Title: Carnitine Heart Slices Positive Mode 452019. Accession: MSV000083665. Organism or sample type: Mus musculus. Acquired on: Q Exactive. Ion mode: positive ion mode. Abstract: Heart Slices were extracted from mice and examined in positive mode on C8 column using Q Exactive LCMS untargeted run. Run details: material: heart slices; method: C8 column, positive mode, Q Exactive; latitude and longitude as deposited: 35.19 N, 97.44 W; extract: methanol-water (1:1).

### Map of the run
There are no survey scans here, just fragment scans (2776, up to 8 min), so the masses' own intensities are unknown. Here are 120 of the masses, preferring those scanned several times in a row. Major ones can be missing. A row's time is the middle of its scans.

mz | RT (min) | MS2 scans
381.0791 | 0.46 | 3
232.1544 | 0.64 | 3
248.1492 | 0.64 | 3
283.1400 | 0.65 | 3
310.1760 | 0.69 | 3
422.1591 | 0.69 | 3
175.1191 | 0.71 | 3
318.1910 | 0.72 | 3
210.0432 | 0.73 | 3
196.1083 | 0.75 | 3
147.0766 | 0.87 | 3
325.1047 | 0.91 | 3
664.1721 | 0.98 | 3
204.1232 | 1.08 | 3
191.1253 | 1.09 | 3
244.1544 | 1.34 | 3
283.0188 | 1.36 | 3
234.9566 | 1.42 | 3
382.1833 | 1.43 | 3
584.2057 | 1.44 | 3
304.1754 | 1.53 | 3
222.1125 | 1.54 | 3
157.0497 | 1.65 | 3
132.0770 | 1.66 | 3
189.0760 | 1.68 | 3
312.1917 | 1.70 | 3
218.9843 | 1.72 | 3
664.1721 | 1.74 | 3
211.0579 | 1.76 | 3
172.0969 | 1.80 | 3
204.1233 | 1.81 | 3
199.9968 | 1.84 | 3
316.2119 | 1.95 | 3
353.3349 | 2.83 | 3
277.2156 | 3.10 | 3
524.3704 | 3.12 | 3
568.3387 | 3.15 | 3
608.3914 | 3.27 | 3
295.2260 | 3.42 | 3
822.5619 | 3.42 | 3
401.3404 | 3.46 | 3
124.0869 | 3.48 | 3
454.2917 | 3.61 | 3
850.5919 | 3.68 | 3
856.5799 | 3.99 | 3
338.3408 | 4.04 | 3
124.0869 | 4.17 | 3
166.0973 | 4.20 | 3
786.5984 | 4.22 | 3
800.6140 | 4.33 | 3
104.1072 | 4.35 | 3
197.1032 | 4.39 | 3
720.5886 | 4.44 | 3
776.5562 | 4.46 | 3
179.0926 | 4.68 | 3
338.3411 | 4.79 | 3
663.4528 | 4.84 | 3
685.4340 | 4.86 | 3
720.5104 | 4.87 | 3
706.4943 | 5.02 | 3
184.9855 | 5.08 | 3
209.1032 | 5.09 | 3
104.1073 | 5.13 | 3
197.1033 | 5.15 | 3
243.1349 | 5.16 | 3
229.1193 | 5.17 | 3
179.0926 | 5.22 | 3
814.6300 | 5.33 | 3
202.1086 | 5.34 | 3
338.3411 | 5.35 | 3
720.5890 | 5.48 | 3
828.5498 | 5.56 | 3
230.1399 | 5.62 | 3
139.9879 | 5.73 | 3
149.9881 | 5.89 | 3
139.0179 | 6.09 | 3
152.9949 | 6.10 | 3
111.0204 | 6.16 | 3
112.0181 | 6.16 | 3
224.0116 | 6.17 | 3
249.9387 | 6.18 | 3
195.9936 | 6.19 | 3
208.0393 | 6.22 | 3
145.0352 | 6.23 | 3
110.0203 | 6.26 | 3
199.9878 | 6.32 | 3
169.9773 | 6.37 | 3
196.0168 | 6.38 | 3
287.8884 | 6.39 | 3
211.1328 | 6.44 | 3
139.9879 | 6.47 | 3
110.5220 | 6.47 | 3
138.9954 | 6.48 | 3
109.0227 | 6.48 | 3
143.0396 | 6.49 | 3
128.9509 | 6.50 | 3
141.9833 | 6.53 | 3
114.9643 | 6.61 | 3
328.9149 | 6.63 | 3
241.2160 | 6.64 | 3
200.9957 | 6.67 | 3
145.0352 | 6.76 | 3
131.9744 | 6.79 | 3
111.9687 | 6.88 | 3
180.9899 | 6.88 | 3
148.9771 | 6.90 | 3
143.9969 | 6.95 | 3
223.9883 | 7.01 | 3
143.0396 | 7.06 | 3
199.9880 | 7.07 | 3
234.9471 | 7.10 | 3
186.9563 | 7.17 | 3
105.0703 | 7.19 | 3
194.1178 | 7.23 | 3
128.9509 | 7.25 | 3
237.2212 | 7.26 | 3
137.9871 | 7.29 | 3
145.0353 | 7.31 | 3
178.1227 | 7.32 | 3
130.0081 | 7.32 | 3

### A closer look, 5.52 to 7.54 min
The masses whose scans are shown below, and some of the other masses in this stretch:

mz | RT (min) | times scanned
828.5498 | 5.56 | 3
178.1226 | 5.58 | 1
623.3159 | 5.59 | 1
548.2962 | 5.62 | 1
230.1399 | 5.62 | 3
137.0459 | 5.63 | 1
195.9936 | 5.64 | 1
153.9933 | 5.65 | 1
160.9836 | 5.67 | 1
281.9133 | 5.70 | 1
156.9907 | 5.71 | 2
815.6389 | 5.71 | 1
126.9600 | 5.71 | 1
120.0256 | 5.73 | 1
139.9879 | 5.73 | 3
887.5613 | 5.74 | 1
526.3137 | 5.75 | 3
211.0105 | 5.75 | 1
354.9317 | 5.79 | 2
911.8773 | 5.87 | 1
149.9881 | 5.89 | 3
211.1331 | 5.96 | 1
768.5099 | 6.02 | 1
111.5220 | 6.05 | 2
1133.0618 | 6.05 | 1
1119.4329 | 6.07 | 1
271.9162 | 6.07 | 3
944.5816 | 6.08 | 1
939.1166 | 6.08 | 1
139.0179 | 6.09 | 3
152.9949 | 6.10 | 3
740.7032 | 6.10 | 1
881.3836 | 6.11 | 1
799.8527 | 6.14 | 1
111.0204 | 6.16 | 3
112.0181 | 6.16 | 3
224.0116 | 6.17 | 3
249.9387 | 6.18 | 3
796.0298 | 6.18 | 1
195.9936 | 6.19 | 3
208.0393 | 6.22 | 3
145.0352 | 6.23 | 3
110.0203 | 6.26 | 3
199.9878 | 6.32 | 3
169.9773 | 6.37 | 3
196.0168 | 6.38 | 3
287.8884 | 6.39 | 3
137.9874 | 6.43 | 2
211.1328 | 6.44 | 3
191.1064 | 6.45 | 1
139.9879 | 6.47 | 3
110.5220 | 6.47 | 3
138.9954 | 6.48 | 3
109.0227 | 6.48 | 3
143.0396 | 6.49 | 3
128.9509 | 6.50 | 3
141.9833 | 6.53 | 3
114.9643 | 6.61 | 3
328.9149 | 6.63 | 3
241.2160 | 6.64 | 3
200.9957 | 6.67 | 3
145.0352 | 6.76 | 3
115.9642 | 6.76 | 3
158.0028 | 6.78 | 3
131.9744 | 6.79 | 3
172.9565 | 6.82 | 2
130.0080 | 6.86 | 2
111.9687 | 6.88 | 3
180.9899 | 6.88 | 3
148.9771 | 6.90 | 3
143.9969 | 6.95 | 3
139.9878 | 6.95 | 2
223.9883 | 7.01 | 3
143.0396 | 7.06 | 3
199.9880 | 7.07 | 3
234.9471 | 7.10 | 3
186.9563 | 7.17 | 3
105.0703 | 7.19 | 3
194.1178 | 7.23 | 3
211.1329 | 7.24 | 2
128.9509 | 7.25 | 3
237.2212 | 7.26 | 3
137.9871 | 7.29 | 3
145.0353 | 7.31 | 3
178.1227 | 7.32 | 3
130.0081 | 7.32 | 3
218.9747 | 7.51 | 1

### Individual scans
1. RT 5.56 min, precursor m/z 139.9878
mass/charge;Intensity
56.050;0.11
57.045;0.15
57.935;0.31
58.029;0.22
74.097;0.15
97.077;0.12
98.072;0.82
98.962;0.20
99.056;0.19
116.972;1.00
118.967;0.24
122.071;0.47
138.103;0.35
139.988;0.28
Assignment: Reads as inorganic or metal-containing ion. This scan alone may not settle the call.

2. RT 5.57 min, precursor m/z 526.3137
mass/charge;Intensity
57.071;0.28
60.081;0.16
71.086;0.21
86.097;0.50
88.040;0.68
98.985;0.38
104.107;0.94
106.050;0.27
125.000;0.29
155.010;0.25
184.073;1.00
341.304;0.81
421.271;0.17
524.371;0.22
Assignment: Tentatively the lipid LPS 18:0 (C24H48NO9P, [M+H]+).
Peaks:
- 421.271 C21H42O6P+
- 341.304 C21H41O3+
- 155.010 C3H8O5P+
- 125.000 C2H6O4P+
- 106.050 C3H8NO3+
- 104.107 C5H14NO+
- 98.985 H4O4P+
- 88.040 C3H6NO2+
- 86.097 C5H12N+
- 71.086 C5H11+
- 60.081 C3H10N+
- 57.071 C4H9+

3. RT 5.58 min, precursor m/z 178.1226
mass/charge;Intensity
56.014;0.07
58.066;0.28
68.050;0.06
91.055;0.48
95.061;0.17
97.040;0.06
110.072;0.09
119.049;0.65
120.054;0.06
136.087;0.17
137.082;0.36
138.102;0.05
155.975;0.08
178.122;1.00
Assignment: C11H16NO+; most likely C11H16NO as [M]+. No structure assigned.
Peaks:
- 178.122 C11H16NO+ precursor
- 119.049 C8H7O+ (C3H9N lost)
- 91.055 C7H7+ (C4H9NO lost)
- 68.050 C4H6N+
- 58.066 C3H8N+
- 56.014 C2H2NO+
Candidates for C11H16NO [M]+, with the chance of each:
- trimethyl(phenacyl)azanium, C[N+](C)(C)CC(=O)c1ccccc1 (0.32)
- (3-formylphenyl)methyl-trimethylazanium, C[N+](C)(C)Cc1cccc(C=O)c1 (0.04)
- (2-formylphenyl)methyl-trimethylazanium, C[N+](C)(C)Cc1ccccc1C=O (0.03)
- none of these (0.61)

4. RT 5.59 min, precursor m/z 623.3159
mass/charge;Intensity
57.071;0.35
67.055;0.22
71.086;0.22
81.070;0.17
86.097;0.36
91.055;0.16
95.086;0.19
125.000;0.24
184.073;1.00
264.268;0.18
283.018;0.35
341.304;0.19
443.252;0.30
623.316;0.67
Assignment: Fragments with one fitting formula: 95.086 C7H11+, 91.055 C7H7+, 86.097 C5H12N+, 81.070 C6H9+, 71.086 C5H11+, 67.055 C5H7+, 57.071 C4H9+.

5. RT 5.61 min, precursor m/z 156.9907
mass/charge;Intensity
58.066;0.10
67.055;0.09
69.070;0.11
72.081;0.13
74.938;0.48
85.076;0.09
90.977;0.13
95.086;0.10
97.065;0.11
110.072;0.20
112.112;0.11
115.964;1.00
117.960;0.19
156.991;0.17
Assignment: Reads as inorganic or metal-containing ion. This scan alone may not settle the call.

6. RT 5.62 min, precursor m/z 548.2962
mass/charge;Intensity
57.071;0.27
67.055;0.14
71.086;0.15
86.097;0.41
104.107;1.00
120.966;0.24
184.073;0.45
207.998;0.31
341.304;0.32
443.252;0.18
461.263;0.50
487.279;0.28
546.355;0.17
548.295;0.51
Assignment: Tentatively the lipid LPS 18:0 (C24H48NO9P, [M+Na]+).
Peaks:
- 548.295 C24H48NNaO9P+ precursor
- 487.279 C23H45NaO7P+ (CH3NO2 lost)
- 341.304 C21H41O3+
- 207.998 C3H8NNaO6P+
- 104.107 C5H14NO+
- 86.097 C5H12N+
- 71.086 C5H11+
- 67.055 C5H7+
- 57.071 C4H9+

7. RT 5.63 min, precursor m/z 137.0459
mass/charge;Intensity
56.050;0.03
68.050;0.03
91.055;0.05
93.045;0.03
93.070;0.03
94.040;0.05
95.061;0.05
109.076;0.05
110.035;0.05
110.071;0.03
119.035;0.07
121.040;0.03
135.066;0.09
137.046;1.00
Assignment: C5H5N4O+; most likely C5H4N4O as [M+H]+. No structure assigned.

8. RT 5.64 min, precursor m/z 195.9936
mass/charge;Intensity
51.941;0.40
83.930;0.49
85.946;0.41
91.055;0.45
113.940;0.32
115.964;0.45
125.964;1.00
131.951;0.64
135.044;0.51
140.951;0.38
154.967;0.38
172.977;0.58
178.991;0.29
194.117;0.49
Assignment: Reads as inorganic or metal-containing ion.

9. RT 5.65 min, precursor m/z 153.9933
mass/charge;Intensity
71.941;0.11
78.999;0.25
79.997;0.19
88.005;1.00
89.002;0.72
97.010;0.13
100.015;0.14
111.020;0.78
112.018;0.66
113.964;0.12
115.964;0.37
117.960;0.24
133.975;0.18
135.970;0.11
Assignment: Unknown.

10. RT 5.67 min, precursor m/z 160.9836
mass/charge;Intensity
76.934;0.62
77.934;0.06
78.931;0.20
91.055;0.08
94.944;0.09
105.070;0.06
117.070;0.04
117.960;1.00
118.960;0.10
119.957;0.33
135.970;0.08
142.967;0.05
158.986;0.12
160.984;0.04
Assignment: Reads as inorganic or metal-containing ion.

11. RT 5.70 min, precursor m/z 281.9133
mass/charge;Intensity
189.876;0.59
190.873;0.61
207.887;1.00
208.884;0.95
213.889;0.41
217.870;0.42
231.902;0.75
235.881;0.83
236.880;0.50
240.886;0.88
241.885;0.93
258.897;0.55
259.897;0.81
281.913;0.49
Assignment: Reads as inorganic or metal-containing ion.

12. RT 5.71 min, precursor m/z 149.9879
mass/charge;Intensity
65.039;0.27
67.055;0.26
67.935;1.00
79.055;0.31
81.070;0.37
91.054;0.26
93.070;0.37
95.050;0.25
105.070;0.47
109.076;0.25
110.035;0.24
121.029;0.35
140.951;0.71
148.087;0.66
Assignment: Unknown.

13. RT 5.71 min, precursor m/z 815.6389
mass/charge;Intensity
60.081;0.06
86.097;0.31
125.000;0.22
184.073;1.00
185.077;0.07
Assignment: Fragments with one fitting formula: 86.097 C5H12N+, 60.081 C3H10N+.

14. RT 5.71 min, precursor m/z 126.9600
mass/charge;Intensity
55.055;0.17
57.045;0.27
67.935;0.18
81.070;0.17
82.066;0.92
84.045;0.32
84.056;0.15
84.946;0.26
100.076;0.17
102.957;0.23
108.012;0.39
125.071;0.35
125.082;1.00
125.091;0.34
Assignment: No confident match or formula.

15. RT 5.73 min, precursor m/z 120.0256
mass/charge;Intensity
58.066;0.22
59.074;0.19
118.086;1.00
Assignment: No confident match or formula.

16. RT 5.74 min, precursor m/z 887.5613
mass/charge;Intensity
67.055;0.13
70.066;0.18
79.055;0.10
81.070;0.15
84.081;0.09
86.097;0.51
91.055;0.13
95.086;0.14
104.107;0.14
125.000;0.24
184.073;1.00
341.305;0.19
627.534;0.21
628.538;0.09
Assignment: Fragments with one fitting formula: 104.107 C5H14NO+, 95.086 C7H11+, 91.055 C7H7+, 86.097 C5H12N+, 84.081 C5H10N+, 81.070 C6H9+, 79.055 C6H7+, 70.066 C4H8N+, 67.055 C5H7+.

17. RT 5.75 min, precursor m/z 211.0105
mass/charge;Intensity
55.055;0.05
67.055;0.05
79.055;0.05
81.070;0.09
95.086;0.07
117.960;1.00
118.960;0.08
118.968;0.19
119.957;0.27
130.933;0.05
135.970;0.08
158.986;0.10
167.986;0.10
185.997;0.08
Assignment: Reads as inorganic or metal-containing ion.

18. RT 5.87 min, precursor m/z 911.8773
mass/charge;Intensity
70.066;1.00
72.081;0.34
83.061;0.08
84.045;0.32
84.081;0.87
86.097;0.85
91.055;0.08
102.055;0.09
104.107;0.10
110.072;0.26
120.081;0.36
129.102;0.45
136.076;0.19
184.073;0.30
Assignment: Fragments with one fitting formula: 120.081 C8H10N+, 110.072 C5H8N3+, 104.107 C5H14NO+, 102.055 C4H8NO2+, 91.055 C7H7+, 86.097 C5H12N+, 84.081 C5H10N+, 84.045 C4H6NO+, 83.061 C4H7N2+, 72.081 C4H10N+, 70.066 C4H8N+.

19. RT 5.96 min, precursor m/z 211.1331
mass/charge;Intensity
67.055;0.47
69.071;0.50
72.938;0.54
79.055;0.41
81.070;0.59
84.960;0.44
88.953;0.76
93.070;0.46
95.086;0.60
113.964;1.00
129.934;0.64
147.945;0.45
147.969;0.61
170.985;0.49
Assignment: C12H19O3+; most likely C12H18O3 as [M+H]+. No structure assigned. Much of the strong signal is not assigned to this ion.

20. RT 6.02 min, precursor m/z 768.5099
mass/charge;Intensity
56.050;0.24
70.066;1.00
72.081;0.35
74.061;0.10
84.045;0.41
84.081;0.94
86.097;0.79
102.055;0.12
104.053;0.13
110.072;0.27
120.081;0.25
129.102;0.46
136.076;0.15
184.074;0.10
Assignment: Fragments with one fitting formula: 120.081 C8H10N+, 110.072 C5H8N3+, 102.055 C4H8NO2+, 86.097 C5H12N+, 84.081 C5H10N+, 84.045 C4H6NO+, 74.061 C3H8NO+, 72.081 C4H10N+, 70.066 C4H8N+, 56.050 C3H6N+.

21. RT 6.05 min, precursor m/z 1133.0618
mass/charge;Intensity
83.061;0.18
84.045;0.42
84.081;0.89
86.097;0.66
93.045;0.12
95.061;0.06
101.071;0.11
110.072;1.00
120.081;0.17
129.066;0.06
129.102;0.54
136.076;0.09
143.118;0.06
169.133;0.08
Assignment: Fragments with one fitting formula: 129.066 C5H9N2O2+, 120.081 C8H10N+, 110.072 C5H8N3+, 101.071 C4H9N2O+, 95.061 C5H7N2+, 93.045 C5H5N2+, 86.097 C5H12N+, 84.081 C5H10N+, 84.045 C4H6NO+, 83.061 C4H7N2+.

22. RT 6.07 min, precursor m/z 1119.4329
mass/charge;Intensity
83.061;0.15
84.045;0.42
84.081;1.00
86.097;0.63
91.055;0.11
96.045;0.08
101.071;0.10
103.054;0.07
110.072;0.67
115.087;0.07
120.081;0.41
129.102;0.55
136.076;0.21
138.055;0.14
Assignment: Fragments with one fitting formula: 138.055 C7H8NO2+, 120.081 C8H10N+, 115.087 C5H11N2O+, 110.072 C5H8N3+, 103.054 C8H7+, 101.071 C4H9N2O+, 96.045 C5H6NO+, 91.055 C7H7+, 86.097 C5H12N+, 84.081 C5H10N+, 84.045 C4H6NO+, 83.061 C4H7N2+.

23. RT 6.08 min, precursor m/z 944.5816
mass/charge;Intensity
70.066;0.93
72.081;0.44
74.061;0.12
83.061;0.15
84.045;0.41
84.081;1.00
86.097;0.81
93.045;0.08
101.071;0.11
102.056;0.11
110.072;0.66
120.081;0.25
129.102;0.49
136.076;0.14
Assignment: Fragments with one fitting formula: 136.076 C8H10NO+, 120.081 C8H10N+, 110.072 C5H8N3+, 102.056 C4H8NO2+, 101.071 C4H9N2O+, 93.045 C5H5N2+, 86.097 C5H12N+, 84.081 C5H10N+, 84.045 C4H6NO+, 83.061 C4H7N2+, 74.061 C3H8NO+, 72.081 C4H10N+, 70.066 C4H8N+.

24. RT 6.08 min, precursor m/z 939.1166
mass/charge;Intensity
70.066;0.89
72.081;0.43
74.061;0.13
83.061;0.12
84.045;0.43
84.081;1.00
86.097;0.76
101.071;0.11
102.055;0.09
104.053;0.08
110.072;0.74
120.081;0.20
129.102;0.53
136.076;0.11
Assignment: Fragments with one fitting formula: 120.081 C8H10N+, 110.072 C5H8N3+, 102.055 C4H8NO2+, 101.071 C4H9N2O+, 86.097 C5H12N+, 84.081 C5H10N+, 84.045 C4H6NO+, 83.061 C4H7N2+, 74.061 C3H8NO+, 72.081 C4H10N+, 70.066 C4H8N+.

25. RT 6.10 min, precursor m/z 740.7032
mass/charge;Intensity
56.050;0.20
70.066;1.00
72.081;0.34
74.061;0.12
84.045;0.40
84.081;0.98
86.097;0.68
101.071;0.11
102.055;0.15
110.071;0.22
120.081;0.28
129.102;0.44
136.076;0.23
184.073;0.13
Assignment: Fragments with one fitting formula: 136.076 C8H10NO+, 120.081 C8H10N+, 110.071 C5H8N3+, 102.055 C4H8NO2+, 101.071 C4H9N2O+, 86.097 C5H12N+, 84.081 C5H10N+, 84.045 C4H6NO+, 74.061 C3H8NO+, 72.081 C4H10N+, 70.066 C4H8N+, 56.050 C3H6N+. Tentative formulas, best first: C46H95NO3P+, score 0.16.

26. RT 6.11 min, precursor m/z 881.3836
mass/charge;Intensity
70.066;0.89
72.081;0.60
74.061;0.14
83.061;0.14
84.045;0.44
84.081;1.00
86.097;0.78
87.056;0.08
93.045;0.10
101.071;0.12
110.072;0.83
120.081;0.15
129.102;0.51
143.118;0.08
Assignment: Fragments with one fitting formula: 120.081 C8H10N+, 110.072 C5H8N3+, 101.071 C4H9N2O+, 93.045 C5H5N2+, 87.056 C3H7N2O+, 86.097 C5H12N+, 84.081 C5H10N+, 84.045 C4H6NO+, 83.061 C4H7N2+, 74.061 C3H8NO+, 72.081 C4H10N+, 70.066 C4H8N+.

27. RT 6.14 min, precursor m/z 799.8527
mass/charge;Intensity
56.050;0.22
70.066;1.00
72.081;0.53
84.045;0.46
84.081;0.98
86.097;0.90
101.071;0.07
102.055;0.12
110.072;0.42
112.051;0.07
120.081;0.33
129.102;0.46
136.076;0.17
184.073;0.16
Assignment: Fragments with one fitting formula: 129.102 C6H13N2O+, 120.081 C8H10N+, 112.051 C4H6N3O+, 110.072 C5H8N3+, 102.055 C4H8NO2+, 101.071 C4H9N2O+, 86.097 C5H12N+, 84.081 C5H10N+, 84.045 C4H6NO+, 72.081 C4H10N+, 70.066 C4H8N+, 56.050 C3H6N+.

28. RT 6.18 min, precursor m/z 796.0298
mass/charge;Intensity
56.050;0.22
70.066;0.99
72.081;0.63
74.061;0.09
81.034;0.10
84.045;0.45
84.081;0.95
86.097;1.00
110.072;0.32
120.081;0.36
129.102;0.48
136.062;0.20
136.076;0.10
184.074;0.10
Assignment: Fragments with one fitting formula: 120.081 C8H10N+, 110.072 C5H8N3+, 86.097 C5H12N+, 84.081 C5H10N+, 84.045 C4H6NO+, 81.034 C5H5O+, 74.061 C3H8NO+, 72.081 C4H10N+, 70.066 C4H8N+, 56.050 C3H6N+.

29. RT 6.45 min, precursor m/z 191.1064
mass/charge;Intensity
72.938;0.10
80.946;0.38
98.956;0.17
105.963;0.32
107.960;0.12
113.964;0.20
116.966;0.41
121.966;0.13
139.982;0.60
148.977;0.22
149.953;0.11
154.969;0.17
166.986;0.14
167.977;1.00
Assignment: Best ion formula, uncertain: C12H15O2+. Much of the strong signal is not assigned to this ion.

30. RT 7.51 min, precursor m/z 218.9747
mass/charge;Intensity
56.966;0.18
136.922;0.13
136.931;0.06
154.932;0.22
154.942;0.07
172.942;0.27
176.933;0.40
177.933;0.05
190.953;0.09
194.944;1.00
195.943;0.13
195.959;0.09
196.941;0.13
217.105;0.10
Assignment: Reads as inorganic or metal-containing ion.

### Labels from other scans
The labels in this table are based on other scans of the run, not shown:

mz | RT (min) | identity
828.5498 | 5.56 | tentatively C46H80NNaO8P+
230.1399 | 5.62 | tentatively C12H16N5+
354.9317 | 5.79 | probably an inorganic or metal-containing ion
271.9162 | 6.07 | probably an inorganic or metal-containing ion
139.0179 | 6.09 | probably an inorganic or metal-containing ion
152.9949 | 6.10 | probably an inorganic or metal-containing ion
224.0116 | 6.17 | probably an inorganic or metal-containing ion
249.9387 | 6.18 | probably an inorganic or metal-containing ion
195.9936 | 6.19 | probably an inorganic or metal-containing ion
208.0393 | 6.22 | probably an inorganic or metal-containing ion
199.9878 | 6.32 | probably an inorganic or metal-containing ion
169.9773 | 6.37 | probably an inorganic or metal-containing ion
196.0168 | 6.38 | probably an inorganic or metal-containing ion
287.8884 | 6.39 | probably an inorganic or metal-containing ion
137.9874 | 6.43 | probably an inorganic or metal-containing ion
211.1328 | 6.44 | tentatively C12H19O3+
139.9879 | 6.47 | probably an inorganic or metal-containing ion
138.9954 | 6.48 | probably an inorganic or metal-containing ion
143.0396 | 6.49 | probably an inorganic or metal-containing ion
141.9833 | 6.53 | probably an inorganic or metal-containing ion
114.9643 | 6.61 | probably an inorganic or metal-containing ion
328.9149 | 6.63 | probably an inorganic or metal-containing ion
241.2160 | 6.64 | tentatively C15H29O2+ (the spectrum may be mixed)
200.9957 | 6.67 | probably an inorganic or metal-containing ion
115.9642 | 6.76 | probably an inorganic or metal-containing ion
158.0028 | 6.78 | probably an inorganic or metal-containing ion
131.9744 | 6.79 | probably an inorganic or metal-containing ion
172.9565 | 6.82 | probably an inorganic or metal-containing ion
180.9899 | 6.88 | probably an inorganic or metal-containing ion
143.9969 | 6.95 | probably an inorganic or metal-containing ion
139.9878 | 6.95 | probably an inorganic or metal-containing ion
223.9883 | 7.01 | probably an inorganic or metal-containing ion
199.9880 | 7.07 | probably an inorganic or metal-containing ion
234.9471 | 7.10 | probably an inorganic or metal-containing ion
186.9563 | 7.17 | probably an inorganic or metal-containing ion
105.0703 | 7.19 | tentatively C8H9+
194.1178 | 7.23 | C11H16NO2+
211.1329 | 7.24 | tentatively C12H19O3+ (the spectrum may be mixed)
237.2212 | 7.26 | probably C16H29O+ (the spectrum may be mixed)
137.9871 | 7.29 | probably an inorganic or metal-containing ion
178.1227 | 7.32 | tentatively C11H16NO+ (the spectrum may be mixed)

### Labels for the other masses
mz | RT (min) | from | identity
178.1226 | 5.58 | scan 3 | probably C11H16NO [M]+
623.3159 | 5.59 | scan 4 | unassigned
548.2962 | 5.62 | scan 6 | tentatively LPS 18:0, C24H48NO9P [M+Na]+
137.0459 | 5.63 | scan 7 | probably C5H4N4O [M+H]+
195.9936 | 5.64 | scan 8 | probably an inorganic or metal-containing ion
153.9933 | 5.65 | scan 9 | unassigned
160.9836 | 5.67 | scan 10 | probably an inorganic or metal-containing ion
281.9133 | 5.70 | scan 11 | probably an inorganic or metal-containing ion
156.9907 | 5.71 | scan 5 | probably an inorganic or metal-containing ion
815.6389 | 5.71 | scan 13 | unassigned
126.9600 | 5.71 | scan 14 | unassigned
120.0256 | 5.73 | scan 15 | unassigned
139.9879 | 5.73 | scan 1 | probably an inorganic or metal-containing ion
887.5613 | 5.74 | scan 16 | unassigned
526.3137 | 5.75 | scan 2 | tentatively LPS 18:0, C24H48NO9P [M+H]+
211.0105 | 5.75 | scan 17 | probably an inorganic or metal-containing ion
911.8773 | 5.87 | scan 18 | unassigned
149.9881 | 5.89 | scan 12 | unassigned
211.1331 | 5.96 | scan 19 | probably C12H18O3 [M+H]+ (the spectrum may be mixed)
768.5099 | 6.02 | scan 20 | unassigned
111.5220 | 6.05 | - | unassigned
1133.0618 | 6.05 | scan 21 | unassigned
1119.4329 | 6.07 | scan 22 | unassigned
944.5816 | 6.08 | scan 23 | unassigned
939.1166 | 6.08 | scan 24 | unassigned
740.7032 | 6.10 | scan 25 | unassigned
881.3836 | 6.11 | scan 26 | unassigned
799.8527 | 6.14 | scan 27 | unassigned
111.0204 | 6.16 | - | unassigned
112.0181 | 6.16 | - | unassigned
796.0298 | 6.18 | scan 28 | unassigned
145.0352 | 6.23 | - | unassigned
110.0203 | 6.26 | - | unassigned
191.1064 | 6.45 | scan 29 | tentatively C12H15O2+ (the spectrum may be mixed)
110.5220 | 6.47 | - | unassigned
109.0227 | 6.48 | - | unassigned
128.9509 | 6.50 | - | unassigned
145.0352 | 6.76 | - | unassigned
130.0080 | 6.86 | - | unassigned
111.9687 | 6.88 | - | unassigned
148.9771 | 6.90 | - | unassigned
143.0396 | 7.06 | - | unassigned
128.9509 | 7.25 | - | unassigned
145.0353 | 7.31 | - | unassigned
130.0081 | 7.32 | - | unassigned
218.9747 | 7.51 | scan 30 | probably an inorganic or metal-containing ion